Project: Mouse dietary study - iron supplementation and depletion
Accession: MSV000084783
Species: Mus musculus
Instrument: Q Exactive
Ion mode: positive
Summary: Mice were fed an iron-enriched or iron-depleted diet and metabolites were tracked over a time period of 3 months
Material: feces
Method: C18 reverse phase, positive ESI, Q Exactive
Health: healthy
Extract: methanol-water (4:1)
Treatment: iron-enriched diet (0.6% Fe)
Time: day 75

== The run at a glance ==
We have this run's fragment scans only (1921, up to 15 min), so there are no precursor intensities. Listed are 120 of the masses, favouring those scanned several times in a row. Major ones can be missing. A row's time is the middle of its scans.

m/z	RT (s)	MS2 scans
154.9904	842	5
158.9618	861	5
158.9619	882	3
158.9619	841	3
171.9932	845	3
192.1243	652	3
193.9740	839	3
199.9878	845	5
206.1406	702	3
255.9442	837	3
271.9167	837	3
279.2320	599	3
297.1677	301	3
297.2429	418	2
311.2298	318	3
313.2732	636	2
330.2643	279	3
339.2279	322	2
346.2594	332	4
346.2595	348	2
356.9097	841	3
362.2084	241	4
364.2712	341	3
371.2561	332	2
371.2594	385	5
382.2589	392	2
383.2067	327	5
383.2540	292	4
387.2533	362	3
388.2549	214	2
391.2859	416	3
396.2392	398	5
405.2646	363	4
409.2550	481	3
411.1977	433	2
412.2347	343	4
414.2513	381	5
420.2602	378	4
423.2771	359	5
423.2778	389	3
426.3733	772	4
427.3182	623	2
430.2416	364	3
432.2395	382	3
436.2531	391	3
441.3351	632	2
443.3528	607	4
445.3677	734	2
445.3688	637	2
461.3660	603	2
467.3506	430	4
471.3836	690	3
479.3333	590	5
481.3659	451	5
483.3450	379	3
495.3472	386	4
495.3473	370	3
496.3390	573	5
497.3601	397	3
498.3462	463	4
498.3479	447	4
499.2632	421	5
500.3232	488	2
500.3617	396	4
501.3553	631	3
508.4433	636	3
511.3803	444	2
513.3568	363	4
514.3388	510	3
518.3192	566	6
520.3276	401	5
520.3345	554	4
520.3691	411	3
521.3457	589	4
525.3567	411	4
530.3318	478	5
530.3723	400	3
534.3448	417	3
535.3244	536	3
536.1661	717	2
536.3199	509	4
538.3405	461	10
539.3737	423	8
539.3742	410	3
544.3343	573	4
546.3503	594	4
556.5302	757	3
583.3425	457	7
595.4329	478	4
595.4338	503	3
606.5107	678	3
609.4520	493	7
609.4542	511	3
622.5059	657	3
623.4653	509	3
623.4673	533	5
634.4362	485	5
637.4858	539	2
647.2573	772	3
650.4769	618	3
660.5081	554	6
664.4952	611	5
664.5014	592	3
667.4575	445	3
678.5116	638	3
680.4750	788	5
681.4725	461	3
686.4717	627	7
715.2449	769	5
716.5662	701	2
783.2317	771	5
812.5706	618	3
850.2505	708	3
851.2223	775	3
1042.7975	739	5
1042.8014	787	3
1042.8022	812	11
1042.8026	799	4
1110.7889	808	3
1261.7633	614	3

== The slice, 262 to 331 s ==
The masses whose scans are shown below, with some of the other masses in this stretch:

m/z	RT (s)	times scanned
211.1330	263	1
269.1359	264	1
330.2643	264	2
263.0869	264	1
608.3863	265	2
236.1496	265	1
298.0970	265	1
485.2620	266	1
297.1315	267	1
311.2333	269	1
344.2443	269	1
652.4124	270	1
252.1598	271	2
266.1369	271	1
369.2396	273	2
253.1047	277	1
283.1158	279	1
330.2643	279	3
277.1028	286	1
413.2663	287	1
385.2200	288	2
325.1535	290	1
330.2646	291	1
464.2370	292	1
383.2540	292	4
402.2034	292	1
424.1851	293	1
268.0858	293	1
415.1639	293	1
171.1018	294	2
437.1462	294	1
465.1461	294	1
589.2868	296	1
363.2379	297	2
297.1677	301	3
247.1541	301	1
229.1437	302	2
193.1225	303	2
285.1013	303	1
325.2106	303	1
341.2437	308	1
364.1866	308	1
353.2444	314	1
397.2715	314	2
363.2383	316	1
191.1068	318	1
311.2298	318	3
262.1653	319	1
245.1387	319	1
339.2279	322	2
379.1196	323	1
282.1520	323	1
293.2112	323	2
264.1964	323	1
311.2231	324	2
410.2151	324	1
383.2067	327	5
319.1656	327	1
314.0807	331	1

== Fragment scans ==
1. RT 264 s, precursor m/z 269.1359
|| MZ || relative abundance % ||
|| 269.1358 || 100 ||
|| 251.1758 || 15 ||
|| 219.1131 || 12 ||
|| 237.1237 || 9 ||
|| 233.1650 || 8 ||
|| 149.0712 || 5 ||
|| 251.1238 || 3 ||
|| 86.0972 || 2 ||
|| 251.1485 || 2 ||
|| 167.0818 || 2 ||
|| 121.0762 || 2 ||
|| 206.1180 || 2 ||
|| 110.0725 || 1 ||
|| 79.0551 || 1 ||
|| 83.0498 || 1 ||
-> Low-mass fragments fit 121.0762 C7H9N2+, 83.0498 C5H7O+, 79.0551 C6H7+.

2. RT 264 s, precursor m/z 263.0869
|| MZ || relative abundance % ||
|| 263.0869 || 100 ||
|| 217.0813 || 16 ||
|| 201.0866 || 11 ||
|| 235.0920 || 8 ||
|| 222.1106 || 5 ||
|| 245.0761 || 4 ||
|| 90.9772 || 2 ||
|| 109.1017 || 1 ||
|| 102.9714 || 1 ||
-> Mass differences fit H2O to 245.0761, CO to 235.0920, CH2O2 to 217.0813. Low-mass fragments fit 109.1017 C8H13+. Ranked ion formulas (unconfirmed): C11H20O3PS+ 0.13.

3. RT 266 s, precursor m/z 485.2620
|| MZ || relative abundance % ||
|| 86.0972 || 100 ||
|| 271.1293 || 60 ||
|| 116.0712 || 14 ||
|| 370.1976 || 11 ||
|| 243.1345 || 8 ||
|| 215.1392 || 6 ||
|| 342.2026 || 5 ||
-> Low-mass fragments fit 116.0712 C5H10NO2+, 86.0972 C5H12N+. Often a marker: 86.0972 (leucine or isoleucine immonium); isomers are possible.

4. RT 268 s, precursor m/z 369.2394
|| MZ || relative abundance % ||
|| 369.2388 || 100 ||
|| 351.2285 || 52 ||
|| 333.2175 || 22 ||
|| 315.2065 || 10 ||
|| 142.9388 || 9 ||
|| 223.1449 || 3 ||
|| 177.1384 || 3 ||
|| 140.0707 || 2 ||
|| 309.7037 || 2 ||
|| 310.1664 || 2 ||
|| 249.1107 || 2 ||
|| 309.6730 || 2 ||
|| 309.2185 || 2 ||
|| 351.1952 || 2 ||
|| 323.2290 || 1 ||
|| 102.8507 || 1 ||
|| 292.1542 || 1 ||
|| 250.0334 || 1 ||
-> Likely formula C19H32N2O5 ([M+H]+, ion C19H33N2O5+).
Possible structures for C19H32N2O5 [M+H]+ (probability):
O=C(O)CCCCCCC1C(=O)NC(=O)N1CCC(O)C1CCCCC1 0.37
none of these 0.63
Peak formulas, by exact mass:
140.0707 = C7H10NO2+
177.1384 = C11H17N2+
223.1449 = C12H19N2O2+
333.2175 = C19H29N2O3+ (2 H2O lost)
351.2285 = C19H31N2O4+ (H2O lost)
369.2388 = C19H33N2O5+ precursor

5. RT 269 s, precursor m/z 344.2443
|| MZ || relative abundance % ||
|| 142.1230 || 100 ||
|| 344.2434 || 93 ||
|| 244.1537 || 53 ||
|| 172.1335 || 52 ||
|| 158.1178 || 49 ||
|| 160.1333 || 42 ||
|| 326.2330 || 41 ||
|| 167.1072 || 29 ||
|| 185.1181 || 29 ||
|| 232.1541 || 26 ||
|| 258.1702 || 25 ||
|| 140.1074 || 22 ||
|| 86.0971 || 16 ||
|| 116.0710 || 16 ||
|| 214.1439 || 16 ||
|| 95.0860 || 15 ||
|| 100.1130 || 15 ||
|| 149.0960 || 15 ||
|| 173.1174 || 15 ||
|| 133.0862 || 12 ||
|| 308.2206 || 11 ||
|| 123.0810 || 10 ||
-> Ion formula probably C18H34NO5+. A better scan would help confirm this.
Peak formulas, by exact mass:
86.0971 = C5H12N+
95.0860 = C7H11+
100.1130 = C6H14N+
116.0710 = C5H10NO2+
123.0810 = C8H11O+
140.1074 = C8H14NO+
142.1230 = C8H16NO+
149.0960 = C10H13O+
158.1178 = C8H16NO2+
160.1333 = C8H18NO2+
167.1072 = C10H15O2+
172.1335 = C9H18NO2+
173.1174 = C9H17O3+
185.1181 = C10H17O3+
214.1439 = C11H20NO3+
258.1702 = C13H24NO4+ (C5H10O lost)
326.2330 = C18H32NO4+ (H2O lost)
344.2434 = C18H34NO5+ precursor

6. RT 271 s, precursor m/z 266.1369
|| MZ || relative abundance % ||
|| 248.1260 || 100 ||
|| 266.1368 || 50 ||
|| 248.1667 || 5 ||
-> Ion formula probably C12H21NNaO4+.
Peak formulas, by exact mass:
248.1260 = C12H19NNaO3+ (H2O lost)
266.1368 = C12H21NNaO4+ precursor

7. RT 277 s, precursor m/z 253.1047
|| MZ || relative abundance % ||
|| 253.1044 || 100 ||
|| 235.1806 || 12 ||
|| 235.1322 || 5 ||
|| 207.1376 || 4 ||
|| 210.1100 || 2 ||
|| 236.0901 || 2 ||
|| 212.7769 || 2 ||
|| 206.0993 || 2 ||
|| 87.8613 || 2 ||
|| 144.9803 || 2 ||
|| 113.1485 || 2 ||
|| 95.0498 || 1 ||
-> Composition C11H18NaO5+; not identified further. A better scan would help confirm this.

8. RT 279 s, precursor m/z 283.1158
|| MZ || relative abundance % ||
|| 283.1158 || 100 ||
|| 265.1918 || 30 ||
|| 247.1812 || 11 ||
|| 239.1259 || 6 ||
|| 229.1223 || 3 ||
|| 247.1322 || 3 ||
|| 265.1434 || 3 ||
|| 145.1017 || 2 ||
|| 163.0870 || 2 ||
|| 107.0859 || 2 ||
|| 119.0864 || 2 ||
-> Composition C12H20NaO6+; not identified further. A better scan would help confirm this.

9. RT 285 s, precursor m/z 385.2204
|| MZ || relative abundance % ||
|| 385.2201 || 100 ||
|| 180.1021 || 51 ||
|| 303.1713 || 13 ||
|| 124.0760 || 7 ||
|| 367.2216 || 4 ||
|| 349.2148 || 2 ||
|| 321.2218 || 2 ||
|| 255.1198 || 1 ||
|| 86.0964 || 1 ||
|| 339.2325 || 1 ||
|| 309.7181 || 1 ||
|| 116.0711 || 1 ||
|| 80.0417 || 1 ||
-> Ion formula probably C18H34NaO7+. Another ion of the same compound would help confirm this.

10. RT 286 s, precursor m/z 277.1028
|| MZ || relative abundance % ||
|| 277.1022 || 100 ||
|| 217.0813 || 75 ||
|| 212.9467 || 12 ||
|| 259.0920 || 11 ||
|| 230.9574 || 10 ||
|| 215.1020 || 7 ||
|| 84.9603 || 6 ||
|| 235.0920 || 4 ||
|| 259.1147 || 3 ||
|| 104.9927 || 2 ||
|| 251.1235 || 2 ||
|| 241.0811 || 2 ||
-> Mass differences fit H2O to 259.0920, C2H4O2 to 217.0813.

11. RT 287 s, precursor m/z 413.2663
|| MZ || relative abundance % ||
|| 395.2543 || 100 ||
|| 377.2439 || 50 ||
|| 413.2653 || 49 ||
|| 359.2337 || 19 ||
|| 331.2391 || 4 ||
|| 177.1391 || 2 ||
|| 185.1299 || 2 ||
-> Ranked ion formulas (unconfirmed): C21H37N2O6+ 0.67. If right, neutral C21H36N2O6, [M+H]+. Under C21H37N2O6+: assigned ions: 395.2543 C21H35N2O5+, 377.2439 C21H33N2O4+, 359.2337 C21H31N2O3+.

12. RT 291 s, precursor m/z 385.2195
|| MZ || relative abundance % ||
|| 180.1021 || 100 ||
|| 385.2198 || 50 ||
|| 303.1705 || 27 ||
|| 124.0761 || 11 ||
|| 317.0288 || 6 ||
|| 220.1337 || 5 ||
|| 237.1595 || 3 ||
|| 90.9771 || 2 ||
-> Composition C18H34NaO7+; not identified further. Another ion of the same compound would help confirm this. Some main peaks are unassigned, so the spectrum may be mixed.

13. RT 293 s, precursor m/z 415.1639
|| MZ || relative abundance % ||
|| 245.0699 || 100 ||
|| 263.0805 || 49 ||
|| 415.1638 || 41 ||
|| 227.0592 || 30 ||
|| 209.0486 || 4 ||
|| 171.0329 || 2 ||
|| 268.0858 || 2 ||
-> Unknown.

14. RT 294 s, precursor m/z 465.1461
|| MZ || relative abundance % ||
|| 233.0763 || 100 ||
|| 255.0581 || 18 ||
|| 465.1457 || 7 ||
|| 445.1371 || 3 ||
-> The ion at 233.0763 would be the monomer if this is a proton-bound dimer. Ranked ion formulas (unconfirmed): C23H26N2NaO5S+ 0.09.

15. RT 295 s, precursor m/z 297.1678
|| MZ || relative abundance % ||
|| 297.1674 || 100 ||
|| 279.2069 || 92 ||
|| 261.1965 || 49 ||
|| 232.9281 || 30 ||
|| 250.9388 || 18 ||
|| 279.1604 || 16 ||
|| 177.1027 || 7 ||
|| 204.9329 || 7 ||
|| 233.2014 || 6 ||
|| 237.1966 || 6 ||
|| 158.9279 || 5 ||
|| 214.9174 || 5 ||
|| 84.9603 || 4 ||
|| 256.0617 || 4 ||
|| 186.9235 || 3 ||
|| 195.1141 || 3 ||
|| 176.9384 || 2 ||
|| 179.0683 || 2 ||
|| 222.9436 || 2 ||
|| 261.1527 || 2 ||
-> Reads as inorganic or metal-containing ion. A better scan would help confirm this.

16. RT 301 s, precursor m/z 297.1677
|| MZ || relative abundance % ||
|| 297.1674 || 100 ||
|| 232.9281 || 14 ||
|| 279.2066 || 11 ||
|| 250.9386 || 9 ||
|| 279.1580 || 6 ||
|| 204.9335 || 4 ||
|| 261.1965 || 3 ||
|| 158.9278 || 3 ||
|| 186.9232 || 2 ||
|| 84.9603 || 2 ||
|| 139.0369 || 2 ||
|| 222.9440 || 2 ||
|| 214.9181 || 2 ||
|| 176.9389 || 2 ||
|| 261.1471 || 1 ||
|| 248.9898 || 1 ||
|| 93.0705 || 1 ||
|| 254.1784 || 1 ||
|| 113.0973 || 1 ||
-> Reads as inorganic or metal-containing ion. A better scan would help confirm this.

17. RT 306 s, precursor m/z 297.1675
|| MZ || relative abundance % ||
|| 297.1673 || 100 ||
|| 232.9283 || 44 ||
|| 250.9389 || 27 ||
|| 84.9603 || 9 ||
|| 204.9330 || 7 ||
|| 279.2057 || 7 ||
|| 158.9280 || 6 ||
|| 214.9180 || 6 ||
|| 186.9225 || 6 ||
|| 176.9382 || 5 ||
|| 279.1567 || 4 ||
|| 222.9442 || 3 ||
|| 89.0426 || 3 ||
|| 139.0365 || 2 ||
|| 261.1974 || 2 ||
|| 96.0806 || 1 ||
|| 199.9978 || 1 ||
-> Reads as inorganic or metal-containing ion.

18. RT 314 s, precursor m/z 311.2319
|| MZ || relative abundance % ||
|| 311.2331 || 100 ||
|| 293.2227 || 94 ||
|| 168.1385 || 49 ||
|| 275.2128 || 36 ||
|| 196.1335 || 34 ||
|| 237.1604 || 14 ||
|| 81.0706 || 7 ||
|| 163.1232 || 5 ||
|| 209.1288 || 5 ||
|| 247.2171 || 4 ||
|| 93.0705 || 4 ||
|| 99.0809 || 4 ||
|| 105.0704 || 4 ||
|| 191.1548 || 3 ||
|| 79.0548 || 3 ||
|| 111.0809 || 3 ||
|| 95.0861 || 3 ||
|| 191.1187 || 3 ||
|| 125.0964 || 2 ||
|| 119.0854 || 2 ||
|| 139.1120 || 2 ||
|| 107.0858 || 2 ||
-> Likely formula C17H30N2O3 ([M+H]+, ion C17H31N2O3+).
Peak formulas, by exact mass:
81.0706 = C6H9+
163.1232 = C10H15N2+
168.1385 = C10H18NO+
196.1335 = C11H18NO2+
209.1288 = C11H17N2O2+
237.1604 = C13H21N2O2+ (C4H10O lost)
247.2171 = C16H27N2+ (CH2O2 + H2O lost)
275.2128 = C17H27N2O+ (2 H2O lost)
293.2227 = C17H29N2O2+ (H2O lost)
311.2331 = C17H31N2O3+ precursor

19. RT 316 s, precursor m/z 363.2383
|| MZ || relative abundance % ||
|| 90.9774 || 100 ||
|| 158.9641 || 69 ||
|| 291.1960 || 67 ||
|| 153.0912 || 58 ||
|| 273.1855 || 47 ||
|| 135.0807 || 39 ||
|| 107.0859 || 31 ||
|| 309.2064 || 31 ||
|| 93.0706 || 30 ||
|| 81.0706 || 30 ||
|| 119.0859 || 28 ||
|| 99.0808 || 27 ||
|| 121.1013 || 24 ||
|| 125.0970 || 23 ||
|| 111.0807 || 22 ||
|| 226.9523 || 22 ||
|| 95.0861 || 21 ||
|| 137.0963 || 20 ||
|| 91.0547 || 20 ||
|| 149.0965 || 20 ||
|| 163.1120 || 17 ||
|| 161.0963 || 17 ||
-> Likely formula C18H34O7 ([M+H]+, ion C18H35O7+).
Peak formulas, by exact mass:
81.0706 = C6H9+
91.0547 = C7H7+
93.0706 = C7H9+
95.0861 = C7H11+
99.0808 = C6H11O+
107.0859 = C8H11+
111.0807 = C7H11O+
119.0859 = C9H11+
121.1013 = C9H13+
125.0970 = C8H13O+
135.0807 = C9H11O+
137.0963 = C9H13O+
149.0965 = C10H13O+
153.0912 = C9H13O2+
161.0963 = C11H13O+
163.1120 = C11H15O+
273.1855 = C18H25O2+
291.1960 = C18H27O3+
309.2064 = C18H29O4+ (3 H2O lost)

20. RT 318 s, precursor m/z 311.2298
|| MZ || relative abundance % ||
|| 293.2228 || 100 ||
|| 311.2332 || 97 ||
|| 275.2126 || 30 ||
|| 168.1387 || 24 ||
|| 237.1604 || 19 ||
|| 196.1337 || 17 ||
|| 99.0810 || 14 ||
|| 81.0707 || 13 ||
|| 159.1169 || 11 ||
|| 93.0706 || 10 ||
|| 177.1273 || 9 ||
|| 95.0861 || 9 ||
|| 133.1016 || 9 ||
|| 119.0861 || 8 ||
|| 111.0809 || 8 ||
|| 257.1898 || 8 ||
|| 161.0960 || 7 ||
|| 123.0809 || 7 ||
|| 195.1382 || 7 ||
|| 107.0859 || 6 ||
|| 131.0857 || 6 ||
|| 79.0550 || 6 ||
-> Low-mass fragments fit 111.0809 C7H11O+, 107.0859 C8H11+, 99.0810 C6H11O+, 95.0861 C7H11+, 93.0706 C7H9+, 81.0707 C6H9+, 79.0550 C6H7+.

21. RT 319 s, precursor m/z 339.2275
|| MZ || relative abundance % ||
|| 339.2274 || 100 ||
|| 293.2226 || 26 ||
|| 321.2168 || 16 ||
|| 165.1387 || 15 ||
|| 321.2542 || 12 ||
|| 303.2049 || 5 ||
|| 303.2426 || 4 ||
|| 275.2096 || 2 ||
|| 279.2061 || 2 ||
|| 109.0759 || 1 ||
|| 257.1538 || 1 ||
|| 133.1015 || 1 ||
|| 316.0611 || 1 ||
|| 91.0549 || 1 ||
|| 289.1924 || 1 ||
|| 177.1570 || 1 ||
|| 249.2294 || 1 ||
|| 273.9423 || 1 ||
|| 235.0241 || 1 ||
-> Likely formula C18H30N2O4 ([M+H]+, ion C18H31N2O4+). A better scan would help confirm this.
Peak formulas, by exact mass:
91.0549 = C7H7+
109.0759 = C6H9N2+
133.1015 = C10H13+
165.1387 = C10H17N2+
257.1538 = C17H21O2+
293.2226 = C17H29N2O2+ (CH2O2 lost)
339.2274 = C18H31N2O4+ precursor

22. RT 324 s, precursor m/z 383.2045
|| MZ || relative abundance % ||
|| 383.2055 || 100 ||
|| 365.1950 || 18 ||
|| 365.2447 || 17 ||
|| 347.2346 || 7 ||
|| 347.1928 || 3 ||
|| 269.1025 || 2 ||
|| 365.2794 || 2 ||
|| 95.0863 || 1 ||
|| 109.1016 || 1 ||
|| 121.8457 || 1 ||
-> Ion formula probably C18H32NaO7+.

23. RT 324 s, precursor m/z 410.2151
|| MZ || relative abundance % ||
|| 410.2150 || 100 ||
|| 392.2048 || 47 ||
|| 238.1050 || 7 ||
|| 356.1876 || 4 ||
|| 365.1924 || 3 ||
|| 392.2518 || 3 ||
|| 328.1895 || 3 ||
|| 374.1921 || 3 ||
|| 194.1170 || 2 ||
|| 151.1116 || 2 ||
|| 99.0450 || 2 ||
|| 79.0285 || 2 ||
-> Mass differences fit H2O to 392.2048. Ranked ion formulas (unconfirmed): C16H32N3O9+ 0.16.

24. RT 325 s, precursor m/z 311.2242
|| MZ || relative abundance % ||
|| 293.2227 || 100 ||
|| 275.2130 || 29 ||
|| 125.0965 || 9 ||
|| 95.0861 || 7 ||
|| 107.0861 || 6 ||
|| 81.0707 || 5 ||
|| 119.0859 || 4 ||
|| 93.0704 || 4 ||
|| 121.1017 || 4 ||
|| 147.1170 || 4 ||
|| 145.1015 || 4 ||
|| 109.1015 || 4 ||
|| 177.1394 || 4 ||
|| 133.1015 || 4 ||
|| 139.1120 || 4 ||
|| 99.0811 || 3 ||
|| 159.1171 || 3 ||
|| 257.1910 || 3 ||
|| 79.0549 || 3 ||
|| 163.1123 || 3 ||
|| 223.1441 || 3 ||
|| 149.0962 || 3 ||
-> Low-mass fragments fit 107.0861 C8H11+, 95.0861 C7H11+.

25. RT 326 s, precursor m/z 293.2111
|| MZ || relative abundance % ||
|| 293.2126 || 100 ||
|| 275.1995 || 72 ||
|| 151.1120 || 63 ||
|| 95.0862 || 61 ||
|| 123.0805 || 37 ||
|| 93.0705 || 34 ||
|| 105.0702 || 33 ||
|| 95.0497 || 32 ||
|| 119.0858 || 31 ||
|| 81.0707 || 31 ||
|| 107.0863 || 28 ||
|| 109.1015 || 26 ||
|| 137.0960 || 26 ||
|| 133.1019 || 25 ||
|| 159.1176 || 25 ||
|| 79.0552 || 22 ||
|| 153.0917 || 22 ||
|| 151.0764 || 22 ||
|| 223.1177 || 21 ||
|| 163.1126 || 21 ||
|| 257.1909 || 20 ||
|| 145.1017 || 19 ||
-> Composition C18H29O3+; not identified further.
Peak formulas, by exact mass:
79.0552 = C6H7+
81.0707 = C6H9+
93.0705 = C7H9+
95.0497 = C6H7O+
95.0862 = C7H11+
105.0702 = C8H9+
107.0863 = C8H11+
109.1015 = C8H13+
119.0858 = C9H11+
123.0805 = C8H11O+
133.1019 = C10H13+
137.0960 = C9H13O+
145.1017 = C11H13+
151.0764 = C9H11O2+
151.1120 = C10H15O+
153.0917 = C9H13O2+
159.1176 = C12H15+
163.1126 = C11H15O+
257.1909 = C18H25O+ (2 H2O lost)
293.2126 = C18H29O3+ precursor

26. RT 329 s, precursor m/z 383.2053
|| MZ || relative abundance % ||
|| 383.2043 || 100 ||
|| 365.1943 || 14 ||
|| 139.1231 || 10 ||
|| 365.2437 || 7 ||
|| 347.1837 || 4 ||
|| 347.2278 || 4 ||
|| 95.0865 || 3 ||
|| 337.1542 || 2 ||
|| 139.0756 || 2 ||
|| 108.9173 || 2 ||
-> Low-mass fragments fit 139.1231 C8H15N2+, 95.0865 C7H11+.

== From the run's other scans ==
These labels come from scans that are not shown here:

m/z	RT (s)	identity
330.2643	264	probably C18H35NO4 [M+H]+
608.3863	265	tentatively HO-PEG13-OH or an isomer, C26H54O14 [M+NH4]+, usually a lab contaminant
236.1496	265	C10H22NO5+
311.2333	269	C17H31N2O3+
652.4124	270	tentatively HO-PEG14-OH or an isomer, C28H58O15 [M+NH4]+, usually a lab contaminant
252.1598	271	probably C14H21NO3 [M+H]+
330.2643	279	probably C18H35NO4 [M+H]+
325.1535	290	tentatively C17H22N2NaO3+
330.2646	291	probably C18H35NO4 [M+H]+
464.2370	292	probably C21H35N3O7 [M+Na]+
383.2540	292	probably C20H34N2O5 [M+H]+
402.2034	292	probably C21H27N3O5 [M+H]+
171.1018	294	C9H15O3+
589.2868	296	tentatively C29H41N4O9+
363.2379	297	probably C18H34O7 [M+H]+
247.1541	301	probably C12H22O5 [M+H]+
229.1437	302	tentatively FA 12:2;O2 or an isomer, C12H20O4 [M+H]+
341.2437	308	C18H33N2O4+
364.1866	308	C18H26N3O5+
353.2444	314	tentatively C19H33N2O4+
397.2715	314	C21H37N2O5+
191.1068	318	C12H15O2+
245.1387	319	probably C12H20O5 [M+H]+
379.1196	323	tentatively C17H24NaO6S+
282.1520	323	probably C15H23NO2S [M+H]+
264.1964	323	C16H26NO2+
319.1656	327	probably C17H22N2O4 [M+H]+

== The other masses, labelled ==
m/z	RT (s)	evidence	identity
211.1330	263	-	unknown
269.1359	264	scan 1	unknown
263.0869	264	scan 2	unknown
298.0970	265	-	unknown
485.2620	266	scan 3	unknown
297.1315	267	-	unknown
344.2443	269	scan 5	tentatively C18H34NO5+
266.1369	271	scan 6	tentatively C12H21NNaO4+
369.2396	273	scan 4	probably C19H32N2O5 [M+H]+
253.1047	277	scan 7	probably C11H18NaO5+
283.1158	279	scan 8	probably C12H20NaO6+
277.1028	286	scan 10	unknown
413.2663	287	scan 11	unknown
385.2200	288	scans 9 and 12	tentatively C18H34NaO7+
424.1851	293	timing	probably [M+Na]+ of the molecule that gives 402.2034 (C21H27N3O5)
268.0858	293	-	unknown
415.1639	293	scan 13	unknown
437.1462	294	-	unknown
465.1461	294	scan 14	unknown
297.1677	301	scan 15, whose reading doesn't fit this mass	unknown
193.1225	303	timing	probably [M+H-2H2O]+ of the molecule that gives 229.1437 (tentatively FA 12:2;O2 or an isomer)
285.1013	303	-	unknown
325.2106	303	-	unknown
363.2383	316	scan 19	probably C18H34O7 [M+H]+
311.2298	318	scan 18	probably C17H30N2O3 [M+H]+
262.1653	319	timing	probably [M+NH4]+ of the molecule that gives 245.1387 (C12H20O5)
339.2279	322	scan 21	probably C18H30N2O4 [M+H]+
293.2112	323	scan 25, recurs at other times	C18H29O3+ (perhaps background, or a peak's tail)
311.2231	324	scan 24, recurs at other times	unknown (perhaps background, or a peak's tail)
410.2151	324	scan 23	unknown
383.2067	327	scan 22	tentatively C18H32NaO7+
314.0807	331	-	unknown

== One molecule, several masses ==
- At 292 s, 2 masses probably come from one molecule, C21H27N3O5: 402.2034 [M+H]+ and 424.1851 [M+Na]+.
- At 302 s, 2 masses probably come from one molecule, tentatively FA 12:2;O2 or an isomer (C12H20O4): 229.1437 [M+H]+ and 193.1225 [M+H-2H2O]+.
- At 319 s, 2 masses probably come from one molecule, C12H20O5: 245.1387 [M+H]+ and 262.1653 [M+NH4]+.